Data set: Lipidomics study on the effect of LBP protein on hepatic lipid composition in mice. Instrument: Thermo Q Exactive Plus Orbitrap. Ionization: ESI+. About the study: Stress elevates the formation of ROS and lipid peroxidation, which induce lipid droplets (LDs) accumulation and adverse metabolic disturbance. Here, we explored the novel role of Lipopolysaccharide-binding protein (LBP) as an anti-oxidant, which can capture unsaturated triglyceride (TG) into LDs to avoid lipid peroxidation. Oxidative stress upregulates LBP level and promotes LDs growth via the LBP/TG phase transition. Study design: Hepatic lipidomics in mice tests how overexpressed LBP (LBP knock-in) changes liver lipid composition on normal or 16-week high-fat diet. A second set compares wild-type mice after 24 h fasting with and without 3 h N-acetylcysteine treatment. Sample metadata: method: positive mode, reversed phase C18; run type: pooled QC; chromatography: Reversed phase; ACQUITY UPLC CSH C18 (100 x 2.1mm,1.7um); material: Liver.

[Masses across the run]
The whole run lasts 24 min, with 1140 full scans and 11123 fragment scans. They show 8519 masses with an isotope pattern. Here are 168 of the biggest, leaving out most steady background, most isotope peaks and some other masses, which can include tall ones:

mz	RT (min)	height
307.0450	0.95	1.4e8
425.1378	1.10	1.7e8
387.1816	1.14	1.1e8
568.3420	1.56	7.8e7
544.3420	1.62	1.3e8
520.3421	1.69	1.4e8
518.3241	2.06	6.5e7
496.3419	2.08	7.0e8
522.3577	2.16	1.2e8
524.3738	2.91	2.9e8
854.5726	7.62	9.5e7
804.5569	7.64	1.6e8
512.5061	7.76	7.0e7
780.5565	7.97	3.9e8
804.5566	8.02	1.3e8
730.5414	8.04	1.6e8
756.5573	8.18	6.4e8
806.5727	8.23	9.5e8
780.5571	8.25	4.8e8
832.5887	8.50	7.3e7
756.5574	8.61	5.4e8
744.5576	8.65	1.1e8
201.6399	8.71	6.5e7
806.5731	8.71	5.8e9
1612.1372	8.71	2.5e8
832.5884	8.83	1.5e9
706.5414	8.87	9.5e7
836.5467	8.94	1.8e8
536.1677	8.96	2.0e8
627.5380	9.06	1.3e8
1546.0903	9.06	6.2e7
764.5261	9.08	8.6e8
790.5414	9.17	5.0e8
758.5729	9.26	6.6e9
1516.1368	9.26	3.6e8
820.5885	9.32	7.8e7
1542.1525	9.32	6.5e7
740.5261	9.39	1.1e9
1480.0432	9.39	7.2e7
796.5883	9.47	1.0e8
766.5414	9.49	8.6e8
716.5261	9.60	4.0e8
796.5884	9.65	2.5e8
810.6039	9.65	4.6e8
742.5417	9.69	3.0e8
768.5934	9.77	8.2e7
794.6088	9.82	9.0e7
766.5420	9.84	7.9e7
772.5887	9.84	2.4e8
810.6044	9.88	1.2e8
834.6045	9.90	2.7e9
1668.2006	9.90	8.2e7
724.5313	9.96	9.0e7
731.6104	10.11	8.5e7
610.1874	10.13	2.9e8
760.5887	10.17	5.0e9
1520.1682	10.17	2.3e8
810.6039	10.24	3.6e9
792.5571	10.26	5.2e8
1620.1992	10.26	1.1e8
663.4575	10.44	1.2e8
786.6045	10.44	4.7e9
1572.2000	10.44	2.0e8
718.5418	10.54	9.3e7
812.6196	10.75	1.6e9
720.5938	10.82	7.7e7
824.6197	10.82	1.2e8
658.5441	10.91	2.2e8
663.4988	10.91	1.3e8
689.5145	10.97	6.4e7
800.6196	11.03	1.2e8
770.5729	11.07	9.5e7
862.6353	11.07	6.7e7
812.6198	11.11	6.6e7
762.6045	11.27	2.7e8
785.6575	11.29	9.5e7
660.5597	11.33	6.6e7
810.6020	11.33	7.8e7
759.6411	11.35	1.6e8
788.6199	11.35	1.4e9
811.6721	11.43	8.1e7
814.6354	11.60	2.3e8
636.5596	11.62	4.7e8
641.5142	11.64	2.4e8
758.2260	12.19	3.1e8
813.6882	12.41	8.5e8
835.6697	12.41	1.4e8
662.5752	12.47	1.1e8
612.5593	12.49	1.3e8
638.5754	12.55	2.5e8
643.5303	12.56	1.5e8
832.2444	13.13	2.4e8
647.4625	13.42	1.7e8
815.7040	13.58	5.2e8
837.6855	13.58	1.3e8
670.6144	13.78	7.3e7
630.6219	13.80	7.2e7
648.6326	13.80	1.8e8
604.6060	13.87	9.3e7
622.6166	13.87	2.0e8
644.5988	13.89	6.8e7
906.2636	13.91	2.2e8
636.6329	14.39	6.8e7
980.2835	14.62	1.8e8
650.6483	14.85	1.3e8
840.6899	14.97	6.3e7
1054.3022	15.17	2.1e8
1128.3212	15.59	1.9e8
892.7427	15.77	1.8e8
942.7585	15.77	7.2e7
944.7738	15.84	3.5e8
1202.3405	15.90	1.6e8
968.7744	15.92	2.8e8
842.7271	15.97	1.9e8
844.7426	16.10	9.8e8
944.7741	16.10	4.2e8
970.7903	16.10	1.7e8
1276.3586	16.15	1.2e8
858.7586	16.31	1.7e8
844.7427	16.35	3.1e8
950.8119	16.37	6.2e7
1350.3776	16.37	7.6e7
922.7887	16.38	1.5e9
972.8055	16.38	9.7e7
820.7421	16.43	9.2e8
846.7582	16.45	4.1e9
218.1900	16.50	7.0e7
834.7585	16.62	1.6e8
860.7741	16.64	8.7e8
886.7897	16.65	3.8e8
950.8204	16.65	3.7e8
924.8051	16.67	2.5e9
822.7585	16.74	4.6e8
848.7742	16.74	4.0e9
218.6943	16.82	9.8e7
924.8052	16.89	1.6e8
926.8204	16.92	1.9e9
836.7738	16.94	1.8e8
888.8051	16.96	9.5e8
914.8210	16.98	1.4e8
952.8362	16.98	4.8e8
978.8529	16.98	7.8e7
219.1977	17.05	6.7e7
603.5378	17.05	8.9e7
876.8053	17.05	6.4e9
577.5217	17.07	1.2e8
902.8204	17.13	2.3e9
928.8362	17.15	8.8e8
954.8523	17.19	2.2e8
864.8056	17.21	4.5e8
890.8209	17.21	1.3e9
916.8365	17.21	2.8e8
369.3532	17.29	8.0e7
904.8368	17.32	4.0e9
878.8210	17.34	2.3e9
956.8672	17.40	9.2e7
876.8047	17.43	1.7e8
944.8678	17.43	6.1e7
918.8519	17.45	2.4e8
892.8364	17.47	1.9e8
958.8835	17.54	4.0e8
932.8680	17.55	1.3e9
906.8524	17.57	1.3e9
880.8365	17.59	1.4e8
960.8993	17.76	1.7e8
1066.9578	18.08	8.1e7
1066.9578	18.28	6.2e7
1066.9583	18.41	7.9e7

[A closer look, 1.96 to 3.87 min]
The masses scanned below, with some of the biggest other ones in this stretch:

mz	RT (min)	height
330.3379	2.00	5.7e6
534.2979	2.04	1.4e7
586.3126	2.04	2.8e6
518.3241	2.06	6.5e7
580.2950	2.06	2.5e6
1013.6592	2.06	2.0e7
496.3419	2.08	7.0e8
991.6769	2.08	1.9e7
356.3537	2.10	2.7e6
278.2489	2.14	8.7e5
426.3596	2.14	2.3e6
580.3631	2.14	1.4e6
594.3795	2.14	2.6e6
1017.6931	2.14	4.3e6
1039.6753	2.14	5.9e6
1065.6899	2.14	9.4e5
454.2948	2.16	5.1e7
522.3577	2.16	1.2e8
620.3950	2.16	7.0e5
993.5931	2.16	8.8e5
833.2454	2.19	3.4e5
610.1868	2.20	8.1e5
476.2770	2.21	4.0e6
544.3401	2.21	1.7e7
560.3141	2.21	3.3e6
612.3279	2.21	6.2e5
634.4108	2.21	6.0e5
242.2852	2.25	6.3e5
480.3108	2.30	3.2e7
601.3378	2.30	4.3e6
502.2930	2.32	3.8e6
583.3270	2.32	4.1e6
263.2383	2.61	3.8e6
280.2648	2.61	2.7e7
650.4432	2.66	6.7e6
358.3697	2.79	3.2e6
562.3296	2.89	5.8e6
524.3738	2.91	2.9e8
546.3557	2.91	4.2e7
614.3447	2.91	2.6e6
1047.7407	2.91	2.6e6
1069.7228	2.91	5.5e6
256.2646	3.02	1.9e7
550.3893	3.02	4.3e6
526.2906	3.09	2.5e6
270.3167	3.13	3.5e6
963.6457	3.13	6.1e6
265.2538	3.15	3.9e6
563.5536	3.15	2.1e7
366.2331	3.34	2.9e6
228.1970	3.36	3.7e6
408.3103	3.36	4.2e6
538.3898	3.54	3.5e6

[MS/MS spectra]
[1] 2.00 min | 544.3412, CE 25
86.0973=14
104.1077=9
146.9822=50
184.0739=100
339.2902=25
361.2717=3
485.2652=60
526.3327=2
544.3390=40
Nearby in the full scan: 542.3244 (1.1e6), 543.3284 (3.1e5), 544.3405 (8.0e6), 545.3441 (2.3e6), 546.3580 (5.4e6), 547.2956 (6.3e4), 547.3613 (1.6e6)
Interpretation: Ion formula probably C26H52NNaO7P+.
Peaks:
86.0973: C5H12N+
104.1077: C5H14NO+
146.9822: C2H5NaO4P+
339.2902: C19H40NaO3+
544.3390: C26H52NNaO7P+ precursor

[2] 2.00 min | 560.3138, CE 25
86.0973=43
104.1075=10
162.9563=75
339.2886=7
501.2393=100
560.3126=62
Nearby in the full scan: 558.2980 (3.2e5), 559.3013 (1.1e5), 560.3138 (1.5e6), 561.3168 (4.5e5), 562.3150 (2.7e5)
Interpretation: Appears at about the same time as scan 1, and together they fit one molecule, C26H52NO7P, as [M+Na]+ there and [M+K]+ here. From this scan alone: Low-mass fragments fit 104.1075 C5H14NO+, 86.0973 C5H12N+. No confident formula. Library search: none.

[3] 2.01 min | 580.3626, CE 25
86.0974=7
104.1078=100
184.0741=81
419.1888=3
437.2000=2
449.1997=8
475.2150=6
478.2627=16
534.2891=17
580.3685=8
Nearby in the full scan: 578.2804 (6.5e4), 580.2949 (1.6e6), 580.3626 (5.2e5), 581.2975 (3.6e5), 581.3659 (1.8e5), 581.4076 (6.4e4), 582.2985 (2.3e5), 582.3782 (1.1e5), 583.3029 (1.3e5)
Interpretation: C28H55NO9P+; most likely C28H54NO9P as [M+H]+. No structure assigned. Class: Glycerophospholipids. A better scan would help confirm this. The spectrum may be mixed.
Peaks:
86.0974: C5H12N+
104.1078: C5H14NO+
184.0741: C5H15NO4P+
580.3685: C28H55NO9P+ precursor

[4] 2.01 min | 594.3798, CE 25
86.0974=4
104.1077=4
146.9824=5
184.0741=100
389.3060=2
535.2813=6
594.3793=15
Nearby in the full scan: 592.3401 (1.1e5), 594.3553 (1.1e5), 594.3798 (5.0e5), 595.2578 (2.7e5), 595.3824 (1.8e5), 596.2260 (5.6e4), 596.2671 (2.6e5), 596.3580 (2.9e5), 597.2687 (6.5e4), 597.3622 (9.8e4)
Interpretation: Tentatively the lipid PC 21:1;O (C29H56NO9P, [M+H]+).
Peaks:
104.1077: C5H14NO+
184.0741: C5H15NO4P+
594.3793: C29H57NO9P+ precursor

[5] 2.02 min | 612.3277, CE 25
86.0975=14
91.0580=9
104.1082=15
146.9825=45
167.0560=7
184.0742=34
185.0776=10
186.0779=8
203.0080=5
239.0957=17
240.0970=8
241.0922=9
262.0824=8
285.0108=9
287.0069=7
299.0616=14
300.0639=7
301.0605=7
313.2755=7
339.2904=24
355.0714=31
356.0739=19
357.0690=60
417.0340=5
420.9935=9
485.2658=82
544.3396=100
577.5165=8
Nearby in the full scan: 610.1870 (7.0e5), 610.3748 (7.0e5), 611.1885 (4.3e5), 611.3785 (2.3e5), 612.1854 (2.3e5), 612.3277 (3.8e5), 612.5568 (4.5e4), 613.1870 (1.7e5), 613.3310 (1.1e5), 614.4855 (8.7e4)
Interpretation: Low-mass fragments fit 104.1082 C5H14NO+, 86.0975 C5H12N+. No confident formula. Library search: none.

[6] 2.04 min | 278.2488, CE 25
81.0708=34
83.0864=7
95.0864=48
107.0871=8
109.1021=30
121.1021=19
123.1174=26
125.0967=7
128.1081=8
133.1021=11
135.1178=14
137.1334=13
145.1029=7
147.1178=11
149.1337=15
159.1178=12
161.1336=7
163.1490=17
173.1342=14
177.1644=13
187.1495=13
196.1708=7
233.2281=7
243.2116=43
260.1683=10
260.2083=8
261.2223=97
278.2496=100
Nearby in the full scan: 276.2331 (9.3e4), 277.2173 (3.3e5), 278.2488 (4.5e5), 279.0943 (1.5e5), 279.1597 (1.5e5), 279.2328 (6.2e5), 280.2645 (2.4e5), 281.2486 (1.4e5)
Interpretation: The ion is C18H32NO+.
Peaks:
81.0708: C6H9+
83.0864: C6H11+
95.0864: C7H11+
107.0871: C8H11+
109.1021: C8H13+
121.1021: C9H13+
123.1174: C9H15+
125.0967: C8H13O+
128.1081: C7H14NO+
133.1021: C10H13+
135.1178: C10H15+
137.1334: C10H17+
145.1029: C11H13+
147.1178: C11H15+
149.1337: C11H17+
161.1336: C12H17+
163.1490: C12H19+
177.1644: C13H21+
196.1708: C12H22NO+ (loss of C6H10)
233.2281: C17H29+ (loss of CH3NO)
278.2496: C18H32NO+ precursor

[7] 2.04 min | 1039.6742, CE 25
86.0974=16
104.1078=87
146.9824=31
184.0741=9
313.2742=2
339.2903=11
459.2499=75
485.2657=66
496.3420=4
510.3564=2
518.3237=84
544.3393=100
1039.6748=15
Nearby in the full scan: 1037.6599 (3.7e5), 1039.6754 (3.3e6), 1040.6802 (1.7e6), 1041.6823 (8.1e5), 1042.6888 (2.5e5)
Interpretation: Ion formula probably C52H101N2O14P2+. Another ion of the same compound would help confirm this.
Peaks:
86.0974: C5H12N+
104.1078: C5H14NO+
184.0741: C5H15NO4P+
1039.6748: C52H101N2O14P2+ precursor

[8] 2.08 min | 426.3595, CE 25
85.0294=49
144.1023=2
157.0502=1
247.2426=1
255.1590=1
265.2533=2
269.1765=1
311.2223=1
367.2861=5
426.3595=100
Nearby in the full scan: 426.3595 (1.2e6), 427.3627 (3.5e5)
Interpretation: The ion is C25H48NO4+. Class: Fatty Acyls.
Peaks:
85.0294: C4H5O2+
367.2861: C22H39O4+ (loss of C3H9N)
426.3595: C25H48NO4+ precursor

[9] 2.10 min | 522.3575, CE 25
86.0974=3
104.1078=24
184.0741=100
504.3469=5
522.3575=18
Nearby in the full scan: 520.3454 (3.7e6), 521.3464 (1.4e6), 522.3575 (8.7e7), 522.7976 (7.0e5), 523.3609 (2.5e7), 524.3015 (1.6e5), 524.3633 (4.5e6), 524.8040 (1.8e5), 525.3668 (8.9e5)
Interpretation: Comes out with scan 1, and the two masses fit one molecule, C26H52NO7P, as [M+Na]+ there and [M+H]+ here. lysophosphatidylcholine; LPC 18:1; C26H52NO7P; [M+H]+.
Peaks:
104.1078: C5H14NO+
184.0741: C5H15NO4P+
522.3575: C26H53NO7P+ precursor

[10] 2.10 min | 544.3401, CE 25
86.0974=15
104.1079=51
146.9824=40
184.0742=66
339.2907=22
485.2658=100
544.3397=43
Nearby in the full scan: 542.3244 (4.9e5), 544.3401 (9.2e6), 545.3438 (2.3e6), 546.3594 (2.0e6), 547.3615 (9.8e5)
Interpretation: Elutes with scan 9, and the two masses fit one molecule, C26H52NO7P, as [M+H]+ there and [M+Na]+ here. So this ion is probably C26H52NNaO7P+.
Peaks:
86.0974: C5H12N+
104.1079: C5H14NO+
146.9824: C2H5NaO4P+
339.2907: C19H40NaO3+
544.3397: C26H52NNaO7P+ precursor

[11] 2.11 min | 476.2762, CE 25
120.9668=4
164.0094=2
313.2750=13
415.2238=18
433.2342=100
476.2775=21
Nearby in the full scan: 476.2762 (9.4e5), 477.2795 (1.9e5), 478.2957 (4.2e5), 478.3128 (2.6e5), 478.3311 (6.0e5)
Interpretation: Tentatively the lipid LPE 16:0 (C21H44NO7P, [M+Na]+).

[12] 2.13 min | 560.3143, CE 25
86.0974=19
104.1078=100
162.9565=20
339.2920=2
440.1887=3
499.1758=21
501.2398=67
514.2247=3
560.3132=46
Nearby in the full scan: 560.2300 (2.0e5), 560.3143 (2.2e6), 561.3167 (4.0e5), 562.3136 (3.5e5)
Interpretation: Appears at about the same time as scan 9, and together they fit one molecule, C26H52NO7P, as [M+H]+ there and [M+K]+ here. Probably LPC 18:1, C26H52NO7P, as [M+K]+.
Peaks:
86.0974: C5H12N+
104.1078: C5H14NO+
162.9565: C2H5KO4P+
560.3132: C26H52KNO7P+ precursor

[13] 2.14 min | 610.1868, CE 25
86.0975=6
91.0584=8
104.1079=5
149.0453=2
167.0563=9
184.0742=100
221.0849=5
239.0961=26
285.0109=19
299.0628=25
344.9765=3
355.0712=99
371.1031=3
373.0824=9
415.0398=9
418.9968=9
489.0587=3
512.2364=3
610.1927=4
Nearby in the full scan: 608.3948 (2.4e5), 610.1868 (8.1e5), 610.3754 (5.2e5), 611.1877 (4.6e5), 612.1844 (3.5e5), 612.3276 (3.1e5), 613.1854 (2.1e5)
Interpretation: Likely siloxane background ion.

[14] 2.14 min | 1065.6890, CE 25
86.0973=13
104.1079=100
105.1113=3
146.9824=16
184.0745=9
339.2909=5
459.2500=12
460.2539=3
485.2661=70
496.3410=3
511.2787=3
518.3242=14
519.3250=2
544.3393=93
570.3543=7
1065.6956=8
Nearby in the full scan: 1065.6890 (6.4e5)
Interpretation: Elutes with scan 9, and the two masses fit one molecule, C26H52NO7P, as [M+H]+ there and [2M+Na]+ here. The ion is then C52H104N2NaO14P2+.
Peaks:
86.0973: C5H12N+
104.1079: C5H14NO+
146.9824: C2H5NaO4P+
1065.6956: C52H104N2NaO14P2+ precursor

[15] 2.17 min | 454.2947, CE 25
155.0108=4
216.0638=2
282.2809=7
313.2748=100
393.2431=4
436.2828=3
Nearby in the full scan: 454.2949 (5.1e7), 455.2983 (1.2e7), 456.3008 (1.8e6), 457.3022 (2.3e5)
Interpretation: Elutes with scan 11, and together they fit one molecule, C21H44NO7P, as [M+Na]+ there and [M+H]+ here. LPE 16:0, C21H44NO7P, [M+H]+; lysophosphatidylethanolamine by its class-specific fragments. Branching and the place of the chain on the backbone are not determined.
Peaks:
282.2809: C18H36NO+
393.2431: C19H38O6P+ (loss of C2H7NO)

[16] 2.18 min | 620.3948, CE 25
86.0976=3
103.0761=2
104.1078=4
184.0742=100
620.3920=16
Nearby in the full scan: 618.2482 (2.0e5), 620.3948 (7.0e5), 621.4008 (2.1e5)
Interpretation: The ion is C31H59NO9P+.
Peaks:
184.0742: C5H15NO4P+
620.3920: C31H59NO9P+ precursor

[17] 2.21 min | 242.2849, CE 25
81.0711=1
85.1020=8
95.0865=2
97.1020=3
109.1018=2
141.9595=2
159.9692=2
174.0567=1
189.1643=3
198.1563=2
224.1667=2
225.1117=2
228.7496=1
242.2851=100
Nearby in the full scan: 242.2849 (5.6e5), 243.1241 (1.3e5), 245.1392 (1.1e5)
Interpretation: The ion is C16H36N+.

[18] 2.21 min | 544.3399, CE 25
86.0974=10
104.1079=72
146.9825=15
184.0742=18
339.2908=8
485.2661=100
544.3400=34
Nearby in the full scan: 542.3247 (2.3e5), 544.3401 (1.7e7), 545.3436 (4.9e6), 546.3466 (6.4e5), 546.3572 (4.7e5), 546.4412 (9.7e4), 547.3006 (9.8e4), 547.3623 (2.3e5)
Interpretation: Appears at about the same time as scan 9, and the two masses fit one molecule, C26H52NO7P, as [M+H]+ there and [M+Na]+ here. So this ion is probably C26H52NNaO7P+.
Peaks:
86.0974: C5H12N+
104.1079: C5H14NO+
146.9825: C2H5NaO4P+
339.2908: C19H40NaO3+
485.2661: C23H43NaO7P+ (loss of C3H9N)
544.3400: C26H52NNaO7P+ precursor

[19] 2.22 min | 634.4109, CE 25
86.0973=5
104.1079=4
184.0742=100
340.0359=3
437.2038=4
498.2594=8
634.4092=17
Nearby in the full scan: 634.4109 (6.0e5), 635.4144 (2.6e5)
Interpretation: Probably PS 26:0, C32H62NO10P, as [M+H-H2O]+.
Peaks:
86.0973: C5H12N+
184.0742: C5H15NO4P+
634.4092: C32H61NO9P+ precursor

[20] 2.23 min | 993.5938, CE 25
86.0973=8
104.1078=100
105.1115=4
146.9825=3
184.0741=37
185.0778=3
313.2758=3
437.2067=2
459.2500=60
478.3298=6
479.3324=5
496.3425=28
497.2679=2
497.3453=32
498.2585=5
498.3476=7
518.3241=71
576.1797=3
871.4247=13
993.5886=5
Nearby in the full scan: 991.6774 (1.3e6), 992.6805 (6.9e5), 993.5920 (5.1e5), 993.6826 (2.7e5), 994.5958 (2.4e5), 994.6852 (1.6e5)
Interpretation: Low-mass fragments fit 104.1078 C5H14NO+, 86.0973 C5H12N+. No confident formula. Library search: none.

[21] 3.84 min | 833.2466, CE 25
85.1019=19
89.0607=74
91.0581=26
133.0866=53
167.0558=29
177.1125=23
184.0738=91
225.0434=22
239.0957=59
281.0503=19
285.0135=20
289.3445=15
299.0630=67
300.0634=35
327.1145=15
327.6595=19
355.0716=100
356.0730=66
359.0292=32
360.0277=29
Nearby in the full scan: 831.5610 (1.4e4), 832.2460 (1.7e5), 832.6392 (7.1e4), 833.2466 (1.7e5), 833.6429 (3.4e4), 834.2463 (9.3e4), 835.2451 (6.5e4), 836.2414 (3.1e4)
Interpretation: Low-mass fragments fit 89.0607 C4H9O2+, 85.1019 C6H13+. No confident formula. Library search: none.

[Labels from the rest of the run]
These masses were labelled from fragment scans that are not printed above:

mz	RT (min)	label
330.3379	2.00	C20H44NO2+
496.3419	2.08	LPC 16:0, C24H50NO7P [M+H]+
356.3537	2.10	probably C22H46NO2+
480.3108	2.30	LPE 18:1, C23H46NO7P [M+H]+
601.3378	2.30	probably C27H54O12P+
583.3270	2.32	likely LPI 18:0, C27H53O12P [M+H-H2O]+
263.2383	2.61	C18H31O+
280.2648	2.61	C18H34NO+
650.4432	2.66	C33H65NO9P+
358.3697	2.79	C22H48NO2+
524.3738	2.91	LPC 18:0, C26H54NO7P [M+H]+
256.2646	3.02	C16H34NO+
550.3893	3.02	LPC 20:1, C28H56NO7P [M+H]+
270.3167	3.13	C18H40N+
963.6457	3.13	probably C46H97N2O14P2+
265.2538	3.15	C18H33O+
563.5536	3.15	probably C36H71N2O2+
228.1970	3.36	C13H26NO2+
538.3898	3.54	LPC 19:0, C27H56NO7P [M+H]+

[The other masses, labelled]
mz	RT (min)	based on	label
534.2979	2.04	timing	probably [M+K]+ of the molecule that gives 496.3419 (LPC 16:0)
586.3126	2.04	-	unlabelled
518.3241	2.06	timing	probably [M+Na]+ of the molecule that gives 496.3419 (LPC 16:0)
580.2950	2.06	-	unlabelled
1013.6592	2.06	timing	probably [2M+Na]+ of the molecule that gives 496.3419 (LPC 16:0)
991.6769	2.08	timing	probably [2M+H]+ of the molecule that gives 496.3419 (LPC 16:0)
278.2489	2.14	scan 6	C18H32NO+
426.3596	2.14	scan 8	C25H48NO4+
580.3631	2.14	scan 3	probably C28H54NO9P [M+H]+ (the spectrum may be mixed)
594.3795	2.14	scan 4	tentatively PC 21:1;O, C29H56NO9P [M+H]+
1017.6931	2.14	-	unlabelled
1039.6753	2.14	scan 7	tentatively C52H101N2O14P2+
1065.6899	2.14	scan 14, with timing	probably [2M+Na]+ of the molecule that gives 522.3577 (LPC 18:1)
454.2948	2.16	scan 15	LPE 16:0, C21H44NO7P [M+H]+
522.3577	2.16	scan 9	LPC 18:1, C26H52NO7P [M+H]+
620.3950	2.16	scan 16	C31H59NO9P+
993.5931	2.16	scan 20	unlabelled
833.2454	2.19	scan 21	unlabelled
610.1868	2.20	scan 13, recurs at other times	probably a siloxane background ion (perhaps background, or a peak's tail)
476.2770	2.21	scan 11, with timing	probably [M+Na]+ of the molecule that gives 454.2948 (LPE 16:0)
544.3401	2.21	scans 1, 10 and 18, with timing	probably [M+Na]+ of the molecule that gives 522.3577 (LPC 18:1)
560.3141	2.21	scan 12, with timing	probably [M+K]+ of the molecule that gives 522.3577 (LPC 18:1)
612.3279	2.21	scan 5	unlabelled
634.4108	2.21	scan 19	likely PS 26:0, C32H62NO10P [M+H-H2O]+
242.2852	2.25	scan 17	probably C16H36N+
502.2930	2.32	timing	probably [M+Na]+ of the molecule that gives 480.3108 (LPE 18:1)
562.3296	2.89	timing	probably [M+K]+ of the molecule that gives 524.3738 (LPC 18:0)
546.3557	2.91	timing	probably [M+Na]+ of the molecule that gives 524.3738 (LPC 18:0)
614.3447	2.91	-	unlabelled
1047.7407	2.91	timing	probably [2M+H]+ of the molecule that gives 524.3738 (LPC 18:0)
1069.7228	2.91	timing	probably [2M+Na]+ of the molecule that gives 524.3738 (LPC 18:0)
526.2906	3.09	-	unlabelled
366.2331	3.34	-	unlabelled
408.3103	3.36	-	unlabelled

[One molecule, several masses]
- At 2.08 min, 5 masses probably come from one molecule, LPC 16:0 (C24H50NO7P): 496.3419 [M+H]+, 518.3241 [M+Na]+, 534.2979 [M+K]+, 991.6769 [2M+H]+ and 1013.6592 [2M+Na]+.
- At 2.16 min, 4 masses probably come from one molecule, LPC 18:1 (C26H52NO7P): 522.3577 [M+H]+, 544.3401 [M+Na]+, 560.3141 [M+K]+ and 1065.6899 [2M+Na]+.
- At 2.16 min, 2 masses probably come from one molecule, LPE 16:0 (C21H44NO7P): 454.2948 [M+H]+ and 476.2770 [M+Na]+.
- At 2.30 min, 2 masses probably come from one molecule, LPE 18:1 (C23H46NO7P): 480.3108 [M+H]+ and 502.2930 [M+Na]+.
- At 2.91 min, 5 masses probably come from one molecule, LPC 18:0 (C26H54NO7P): 524.3738 [M+H]+, 546.3557 [M+Na]+, 562.3296 [M+K]+, 1047.7407 [2M+H]+ and 1069.7228 [2M+Na]+.